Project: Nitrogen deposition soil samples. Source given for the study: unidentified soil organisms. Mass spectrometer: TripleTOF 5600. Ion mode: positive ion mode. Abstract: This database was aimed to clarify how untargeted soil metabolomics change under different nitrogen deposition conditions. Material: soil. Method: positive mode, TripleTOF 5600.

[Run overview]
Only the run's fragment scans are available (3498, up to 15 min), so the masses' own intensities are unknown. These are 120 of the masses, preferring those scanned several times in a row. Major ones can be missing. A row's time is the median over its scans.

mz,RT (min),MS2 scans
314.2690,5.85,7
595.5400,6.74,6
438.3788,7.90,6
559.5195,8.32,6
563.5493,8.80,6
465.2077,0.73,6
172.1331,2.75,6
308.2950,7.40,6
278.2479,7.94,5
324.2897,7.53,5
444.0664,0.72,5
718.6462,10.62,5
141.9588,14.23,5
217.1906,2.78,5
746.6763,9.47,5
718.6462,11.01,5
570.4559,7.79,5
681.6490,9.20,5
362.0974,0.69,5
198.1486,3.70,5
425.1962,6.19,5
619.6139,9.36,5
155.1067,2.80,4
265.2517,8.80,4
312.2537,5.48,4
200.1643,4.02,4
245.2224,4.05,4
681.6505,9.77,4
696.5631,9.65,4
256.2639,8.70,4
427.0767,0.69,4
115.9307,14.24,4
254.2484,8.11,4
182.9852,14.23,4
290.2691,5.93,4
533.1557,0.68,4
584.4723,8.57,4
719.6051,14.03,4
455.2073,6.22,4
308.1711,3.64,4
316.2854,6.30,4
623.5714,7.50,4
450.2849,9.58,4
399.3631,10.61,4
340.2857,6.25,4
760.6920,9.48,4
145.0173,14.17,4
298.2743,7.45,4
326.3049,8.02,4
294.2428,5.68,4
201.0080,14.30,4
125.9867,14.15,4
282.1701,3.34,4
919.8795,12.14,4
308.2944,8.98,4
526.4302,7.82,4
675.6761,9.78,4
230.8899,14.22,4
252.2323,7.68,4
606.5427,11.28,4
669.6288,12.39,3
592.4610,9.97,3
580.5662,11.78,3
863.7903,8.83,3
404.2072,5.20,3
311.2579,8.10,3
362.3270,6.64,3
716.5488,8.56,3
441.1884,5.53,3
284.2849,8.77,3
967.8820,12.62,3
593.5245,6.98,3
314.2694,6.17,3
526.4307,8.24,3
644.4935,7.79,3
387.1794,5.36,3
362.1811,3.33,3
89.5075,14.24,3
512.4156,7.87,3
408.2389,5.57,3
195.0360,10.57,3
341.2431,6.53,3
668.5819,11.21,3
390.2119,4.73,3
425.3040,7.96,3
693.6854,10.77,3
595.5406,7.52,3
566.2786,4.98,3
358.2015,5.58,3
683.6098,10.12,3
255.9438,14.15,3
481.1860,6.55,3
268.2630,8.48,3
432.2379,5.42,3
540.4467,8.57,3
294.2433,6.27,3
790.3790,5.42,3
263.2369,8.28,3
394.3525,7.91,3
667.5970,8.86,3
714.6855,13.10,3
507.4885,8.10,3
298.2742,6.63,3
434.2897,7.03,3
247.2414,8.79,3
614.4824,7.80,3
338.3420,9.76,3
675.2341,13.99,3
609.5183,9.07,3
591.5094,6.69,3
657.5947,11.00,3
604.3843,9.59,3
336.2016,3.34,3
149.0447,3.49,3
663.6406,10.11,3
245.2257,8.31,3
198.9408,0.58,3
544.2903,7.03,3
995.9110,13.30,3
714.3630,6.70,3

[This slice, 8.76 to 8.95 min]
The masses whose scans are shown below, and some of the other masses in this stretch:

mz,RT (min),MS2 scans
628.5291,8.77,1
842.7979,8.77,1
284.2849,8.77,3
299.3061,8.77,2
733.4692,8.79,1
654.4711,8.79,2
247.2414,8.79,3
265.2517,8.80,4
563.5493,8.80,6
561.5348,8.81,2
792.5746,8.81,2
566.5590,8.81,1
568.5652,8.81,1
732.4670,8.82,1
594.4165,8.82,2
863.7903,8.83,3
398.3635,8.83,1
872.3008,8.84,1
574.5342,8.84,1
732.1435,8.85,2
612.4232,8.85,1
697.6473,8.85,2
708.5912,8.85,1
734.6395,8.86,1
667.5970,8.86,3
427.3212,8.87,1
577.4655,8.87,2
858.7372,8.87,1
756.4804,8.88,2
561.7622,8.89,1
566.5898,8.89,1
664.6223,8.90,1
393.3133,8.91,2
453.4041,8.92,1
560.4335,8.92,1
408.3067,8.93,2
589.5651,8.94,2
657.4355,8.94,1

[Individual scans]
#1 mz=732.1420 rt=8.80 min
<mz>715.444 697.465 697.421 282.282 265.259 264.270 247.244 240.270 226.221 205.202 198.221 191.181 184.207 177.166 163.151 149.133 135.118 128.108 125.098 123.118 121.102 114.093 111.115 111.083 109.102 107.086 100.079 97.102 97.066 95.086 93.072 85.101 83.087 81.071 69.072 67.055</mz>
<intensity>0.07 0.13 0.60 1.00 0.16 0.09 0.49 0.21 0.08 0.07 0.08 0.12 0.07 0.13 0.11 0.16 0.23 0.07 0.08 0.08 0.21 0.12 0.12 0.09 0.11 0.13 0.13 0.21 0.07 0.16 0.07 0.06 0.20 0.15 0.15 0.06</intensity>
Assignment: Fragments with one fitting formula: 149.133 C11H17+, 135.118 C10H15+, 123.118 C9H15+, 121.102 C9H13+, 109.102 C8H13+, 107.086 C8H11+, 97.102 C7H13+, 97.066 C6H9O+, 95.086 C7H11+, 85.101 C6H13+, 83.087 C6H11+, 81.071 C6H9+, 67.055 C5H7+.

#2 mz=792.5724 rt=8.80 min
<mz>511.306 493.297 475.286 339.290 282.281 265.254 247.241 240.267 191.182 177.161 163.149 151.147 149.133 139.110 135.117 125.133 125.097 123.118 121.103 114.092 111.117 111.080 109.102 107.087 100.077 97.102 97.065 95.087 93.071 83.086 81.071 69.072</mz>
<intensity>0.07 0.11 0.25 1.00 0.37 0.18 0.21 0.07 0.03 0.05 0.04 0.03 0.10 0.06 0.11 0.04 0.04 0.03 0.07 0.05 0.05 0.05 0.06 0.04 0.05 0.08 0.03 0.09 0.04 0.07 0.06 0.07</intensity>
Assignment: Ion formula probably C42H83NO10P+.
Peaks: 511.306: C24H48O9P+; 339.290: C21H39O3+; 282.281: C18H36NO+; 265.254: C18H33O+; 247.241: C18H31+; 240.267: C16H34N+; 149.133: C11H17+; 139.110: C9H15O+; 135.117: C10H15+; 121.103: C9H13+; 114.092: C6H12NO+; 111.117: C8H15+; 111.080: C7H11O+; 109.102: C8H13+; 100.077: C5H10NO+; 97.102: C7H13+; 95.087: C7H11+; 83.086: C6H11+; 81.071: C6H9+

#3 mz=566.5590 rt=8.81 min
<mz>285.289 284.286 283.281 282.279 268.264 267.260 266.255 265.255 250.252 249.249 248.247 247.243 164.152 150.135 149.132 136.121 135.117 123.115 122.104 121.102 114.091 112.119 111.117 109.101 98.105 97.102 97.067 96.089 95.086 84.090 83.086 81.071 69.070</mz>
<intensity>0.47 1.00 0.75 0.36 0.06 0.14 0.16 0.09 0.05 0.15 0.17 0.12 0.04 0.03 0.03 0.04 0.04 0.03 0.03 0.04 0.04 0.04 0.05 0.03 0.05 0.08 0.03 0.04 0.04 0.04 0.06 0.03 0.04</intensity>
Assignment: Fragments with one fitting formula: 97.102 C7H13+, 83.086 C6H11+.

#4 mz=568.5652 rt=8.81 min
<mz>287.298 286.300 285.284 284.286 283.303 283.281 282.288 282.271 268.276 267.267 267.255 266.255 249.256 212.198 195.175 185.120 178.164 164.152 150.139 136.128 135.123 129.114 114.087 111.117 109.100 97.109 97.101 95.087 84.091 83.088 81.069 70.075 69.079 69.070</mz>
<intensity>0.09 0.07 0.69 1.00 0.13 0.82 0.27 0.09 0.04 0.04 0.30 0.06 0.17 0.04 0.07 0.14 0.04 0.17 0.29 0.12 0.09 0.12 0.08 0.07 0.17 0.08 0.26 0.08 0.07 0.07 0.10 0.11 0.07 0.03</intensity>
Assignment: Fragments with one fitting formula: 111.117 C8H15+, 97.101 C7H13+, 95.087 C7H11+.

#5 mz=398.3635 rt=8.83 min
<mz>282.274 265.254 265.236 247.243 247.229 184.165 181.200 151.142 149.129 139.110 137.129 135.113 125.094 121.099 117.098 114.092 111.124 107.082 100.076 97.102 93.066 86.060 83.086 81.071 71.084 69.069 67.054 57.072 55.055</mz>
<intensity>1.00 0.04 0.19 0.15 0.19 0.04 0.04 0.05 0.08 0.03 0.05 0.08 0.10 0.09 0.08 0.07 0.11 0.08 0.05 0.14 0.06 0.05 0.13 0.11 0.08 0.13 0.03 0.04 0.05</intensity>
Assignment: Fragments with one fitting formula: 97.102 C7H13+, 83.086 C6H11+, 81.071 C6H9+, 71.084 C5H11+, 69.069 C5H9+.

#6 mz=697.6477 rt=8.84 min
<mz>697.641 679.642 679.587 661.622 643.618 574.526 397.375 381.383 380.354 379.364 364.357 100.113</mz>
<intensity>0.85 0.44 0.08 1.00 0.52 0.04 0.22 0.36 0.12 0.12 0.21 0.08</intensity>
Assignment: C42H85N2O5+; most likely C42H84N2O5 as [M+H]+. No structure assigned.
Peaks: 697.641: C42H85N2O5+ (precursor); 679.642: C42H83N2O4+ loss of H2O; 661.622: C42H81N2O3+ loss of 2 H2O; 643.618: C42H79N2O2+ loss of 3 H2O; 381.383: C24H49N2O+; 380.354: C24H46NO2+; 364.357: C24H46NO+; 100.113: C6H14N+

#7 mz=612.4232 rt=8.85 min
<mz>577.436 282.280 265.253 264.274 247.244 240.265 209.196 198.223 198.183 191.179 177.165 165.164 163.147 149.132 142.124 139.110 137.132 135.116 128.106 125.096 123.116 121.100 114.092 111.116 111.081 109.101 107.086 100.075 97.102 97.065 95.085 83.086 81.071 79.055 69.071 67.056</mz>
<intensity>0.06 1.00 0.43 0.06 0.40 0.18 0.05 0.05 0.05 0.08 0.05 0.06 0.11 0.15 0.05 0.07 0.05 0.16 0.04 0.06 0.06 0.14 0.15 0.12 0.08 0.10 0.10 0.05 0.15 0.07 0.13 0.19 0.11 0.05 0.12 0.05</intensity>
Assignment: Candidate ion formulas, none certain: C30H63NO9P+ 0.13. Fragments with one fitting formula: 165.164 C12H21+, 111.116 C8H15+, 107.086 C8H11+, 97.102 C7H13+, 83.086 C6H11+, 81.071 C6H9+, 79.055 C6H7+, 69.071 C5H9+.

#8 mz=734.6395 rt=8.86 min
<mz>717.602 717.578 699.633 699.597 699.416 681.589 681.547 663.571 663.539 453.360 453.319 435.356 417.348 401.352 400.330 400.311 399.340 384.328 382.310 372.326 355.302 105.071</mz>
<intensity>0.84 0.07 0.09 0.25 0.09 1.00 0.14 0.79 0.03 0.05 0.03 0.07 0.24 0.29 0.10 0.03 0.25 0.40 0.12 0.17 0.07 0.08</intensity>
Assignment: Ion formula probably C44H84N3O5+. Another ion of the same compound would help confirm this.
Peaks: 681.589: C44H77N2O3+ loss of 2 H2O + NH3; 663.571: C40H75N2O5+ loss of C4H9N; 453.360: C27H49O5+; 435.356: C26H47N2O3+; 417.348: C26H45N2O2+; 401.352: C26H45N2O+; 399.340: C26H43N2O+; 384.328: C26H42NO+; 355.302: C25H39O+; 105.071: C8H9+

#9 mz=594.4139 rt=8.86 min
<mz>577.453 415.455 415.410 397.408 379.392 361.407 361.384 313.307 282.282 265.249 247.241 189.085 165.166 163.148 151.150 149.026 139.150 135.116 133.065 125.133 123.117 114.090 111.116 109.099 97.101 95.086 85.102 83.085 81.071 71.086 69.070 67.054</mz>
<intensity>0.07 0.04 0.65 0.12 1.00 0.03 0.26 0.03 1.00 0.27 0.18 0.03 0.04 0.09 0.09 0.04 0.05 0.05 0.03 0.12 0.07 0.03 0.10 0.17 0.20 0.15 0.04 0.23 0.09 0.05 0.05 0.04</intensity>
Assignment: Fragments with one fitting formula: 163.148 C12H19+, 125.133 C9H17+, 123.117 C9H15+, 111.116 C8H15+, 97.101 C7H13+, 95.086 C7H11+, 83.085 C6H11+, 81.071 C6H9+, 71.086 C5H11+, 69.070 C5H9+.

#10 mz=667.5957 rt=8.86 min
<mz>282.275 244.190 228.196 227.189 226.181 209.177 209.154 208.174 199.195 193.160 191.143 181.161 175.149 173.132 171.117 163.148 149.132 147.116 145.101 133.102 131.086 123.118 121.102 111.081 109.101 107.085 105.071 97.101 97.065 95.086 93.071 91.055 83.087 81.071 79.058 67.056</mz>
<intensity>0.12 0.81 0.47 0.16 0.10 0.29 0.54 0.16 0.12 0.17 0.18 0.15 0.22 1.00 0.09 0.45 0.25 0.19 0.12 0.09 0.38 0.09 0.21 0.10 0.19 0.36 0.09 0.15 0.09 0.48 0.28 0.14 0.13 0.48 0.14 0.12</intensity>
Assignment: Candidate ion formulas, none certain: C40H79N2O5+ 0.20. Fragments with one fitting formula: 133.102 C10H13+, 123.118 C9H15+, 121.102 C9H13+, 105.071 C8H9+, 97.101 C7H13+, 95.086 C7H11+, 93.071 C7H9+, 91.055 C7H7+, 83.087 C6H11+, 81.071 C6H9+, 67.056 C5H7+.

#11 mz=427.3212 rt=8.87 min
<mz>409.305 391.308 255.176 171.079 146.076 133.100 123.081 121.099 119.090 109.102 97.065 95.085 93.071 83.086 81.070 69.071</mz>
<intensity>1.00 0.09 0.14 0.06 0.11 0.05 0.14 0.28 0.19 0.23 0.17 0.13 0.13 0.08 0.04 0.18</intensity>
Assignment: Candidate ion formulas, none certain: C26H44NaO3+ 0.16. Fragments with one fitting formula: 109.102 C8H13+, 93.071 C7H9+, 83.086 C6H11+, 69.071 C5H9+.

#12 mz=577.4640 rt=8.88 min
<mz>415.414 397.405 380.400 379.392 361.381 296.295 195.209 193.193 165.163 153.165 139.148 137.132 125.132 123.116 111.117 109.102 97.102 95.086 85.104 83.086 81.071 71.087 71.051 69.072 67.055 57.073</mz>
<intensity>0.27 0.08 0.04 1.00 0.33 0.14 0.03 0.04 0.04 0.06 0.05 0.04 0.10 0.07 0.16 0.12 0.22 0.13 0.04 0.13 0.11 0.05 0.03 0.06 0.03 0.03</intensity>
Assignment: Level 3: C32H64O8 | [M+H]+ | CC(O)CCCCCCCCCCCCCCCCCCCCCC(O)CCOC1OC(CO)C(O)C(O)C1O or isomer Chain, branch and double-bond positions are not determined.
Peaks: 397.405: C26H53O2+ loss of C6H12O6; 379.392: C26H51O+ loss of C6H14O7; 165.163: C12H21+; 153.165: C11H21+; 139.148: C10H19+; 137.132: C10H17+; 125.132: C9H17+; 123.116: C9H15+; 111.117: C8H15+; 109.102: C8H13+; 97.102: C7H13+; 95.086: C7H11+

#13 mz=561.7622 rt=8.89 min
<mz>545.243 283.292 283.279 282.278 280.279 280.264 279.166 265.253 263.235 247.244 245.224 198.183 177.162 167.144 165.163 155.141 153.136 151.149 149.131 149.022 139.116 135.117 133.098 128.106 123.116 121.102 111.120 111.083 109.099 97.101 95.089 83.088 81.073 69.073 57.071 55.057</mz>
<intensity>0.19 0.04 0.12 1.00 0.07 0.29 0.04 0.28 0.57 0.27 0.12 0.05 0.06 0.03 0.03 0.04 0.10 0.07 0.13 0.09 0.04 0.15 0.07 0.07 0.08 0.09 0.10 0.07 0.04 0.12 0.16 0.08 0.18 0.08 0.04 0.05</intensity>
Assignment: Fragments with one fitting formula: 151.149 C11H19+, 135.117 C10H15+, 121.102 C9H13+, 97.101 C7H13+.

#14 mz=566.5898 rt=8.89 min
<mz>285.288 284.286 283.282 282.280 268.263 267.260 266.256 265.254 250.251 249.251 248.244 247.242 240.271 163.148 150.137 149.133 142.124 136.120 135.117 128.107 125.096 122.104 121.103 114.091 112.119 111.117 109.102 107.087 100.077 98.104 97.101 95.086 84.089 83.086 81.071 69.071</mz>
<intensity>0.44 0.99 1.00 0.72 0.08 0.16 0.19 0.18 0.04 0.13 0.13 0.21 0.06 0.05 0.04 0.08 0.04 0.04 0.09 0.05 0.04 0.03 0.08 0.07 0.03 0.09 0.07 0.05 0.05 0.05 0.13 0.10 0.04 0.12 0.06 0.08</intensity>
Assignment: Fragments with one fitting formula: 135.117 C10H15+, 121.103 C9H13+, 111.117 C8H15+, 109.102 C8H13+, 107.087 C8H11+, 97.101 C7H13+, 95.086 C7H11+, 83.086 C6H11+, 81.071 C6H9+, 69.071 C5H9+.

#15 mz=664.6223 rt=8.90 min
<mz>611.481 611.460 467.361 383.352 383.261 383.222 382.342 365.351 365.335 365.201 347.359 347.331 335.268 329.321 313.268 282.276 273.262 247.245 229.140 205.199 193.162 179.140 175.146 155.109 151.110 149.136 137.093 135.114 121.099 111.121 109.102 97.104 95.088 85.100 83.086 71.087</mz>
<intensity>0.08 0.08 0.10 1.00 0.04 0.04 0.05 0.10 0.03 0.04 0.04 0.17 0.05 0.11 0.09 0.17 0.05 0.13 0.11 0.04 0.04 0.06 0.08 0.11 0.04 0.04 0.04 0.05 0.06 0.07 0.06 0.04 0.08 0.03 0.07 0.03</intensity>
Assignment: Ion formula probably C42H82NO4+.
Peaks: 383.352: C24H47O3+; 347.331: C24H43O+; 329.321: C24H41+; 109.102: C8H13+; 83.086: C6H11+

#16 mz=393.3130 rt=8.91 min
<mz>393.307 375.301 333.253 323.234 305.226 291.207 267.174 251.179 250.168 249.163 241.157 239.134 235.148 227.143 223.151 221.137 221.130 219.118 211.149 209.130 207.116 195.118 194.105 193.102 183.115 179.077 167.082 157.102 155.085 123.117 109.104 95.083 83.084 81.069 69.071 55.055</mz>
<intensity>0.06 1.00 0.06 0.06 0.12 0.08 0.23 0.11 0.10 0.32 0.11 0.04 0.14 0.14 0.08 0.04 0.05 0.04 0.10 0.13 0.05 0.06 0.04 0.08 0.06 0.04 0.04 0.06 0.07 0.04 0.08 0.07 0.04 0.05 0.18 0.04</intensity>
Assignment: C28H41O+; most likely C28H40O as [M+H]+. No structure assigned.
Peaks: 323.234: C23H31O+ loss of C5H10; 305.226: C23H29+ loss of C5H12O; 267.174: C19H23O+ loss of C9H18; 251.179: C19H23+ loss of C9H18O; 249.163: C19H21+ loss of C9H20O; 241.157: C17H21O+ loss of C11H20; 235.148: C18H19+ loss of C10H22O; 227.143: C16H19O+ loss of C12H22; 211.149: C16H19+ loss of C12H22O; 207.116: C16H15+ loss of C12H26O; 195.118: C15H15+ loss of C13H26O; 193.102: C15H13+; 183.115: C14H15+; 157.102: C12H13+; 155.085: C12H11+; 83.084: C6H11+; 81.069: C6H9+; 69.071: C5H9+

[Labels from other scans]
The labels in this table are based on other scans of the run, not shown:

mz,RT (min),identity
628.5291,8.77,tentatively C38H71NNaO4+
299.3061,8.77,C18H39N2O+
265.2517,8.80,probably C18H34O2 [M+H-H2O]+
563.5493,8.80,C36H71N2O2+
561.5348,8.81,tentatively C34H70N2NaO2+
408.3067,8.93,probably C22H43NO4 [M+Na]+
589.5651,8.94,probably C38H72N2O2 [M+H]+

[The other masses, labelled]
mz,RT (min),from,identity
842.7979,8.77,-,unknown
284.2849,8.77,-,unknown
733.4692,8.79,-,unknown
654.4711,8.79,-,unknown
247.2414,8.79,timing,probably [M+H-2H2O]+ of the molecule that gives 265.2517 (C18H34O2)
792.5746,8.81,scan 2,tentatively C42H83NO10P+
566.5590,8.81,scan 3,unknown
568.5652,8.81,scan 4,unknown
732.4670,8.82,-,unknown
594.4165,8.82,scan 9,unknown
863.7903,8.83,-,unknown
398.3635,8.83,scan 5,unknown
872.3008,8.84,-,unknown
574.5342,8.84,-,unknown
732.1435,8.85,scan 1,unknown
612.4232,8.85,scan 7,unknown
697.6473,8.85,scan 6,probably C42H84N2O5 [M+H]+
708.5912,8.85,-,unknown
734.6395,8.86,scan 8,tentatively C44H84N3O5+
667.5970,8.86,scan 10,unknown
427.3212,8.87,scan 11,unknown
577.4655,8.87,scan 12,"tentatively CC(O)CCCCCCCCCCCCCCCCCCCCCC(O)CCOC1OC(CO)C(O)C(O)C1O or an isomer, C32H64O8 [M+H]+"
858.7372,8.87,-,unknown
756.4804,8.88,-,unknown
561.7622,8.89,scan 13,unknown
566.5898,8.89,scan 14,unknown
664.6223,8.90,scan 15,tentatively C42H82NO4+
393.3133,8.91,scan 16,probably C28H40O [M+H]+
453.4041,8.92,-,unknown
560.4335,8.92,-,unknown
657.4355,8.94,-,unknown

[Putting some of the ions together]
- At 8.80 min, 2 masses probably come from one molecule, C18H34O2: 265.2517 [M+H-H2O]+ and 247.2414 [M+H-2H2O]+.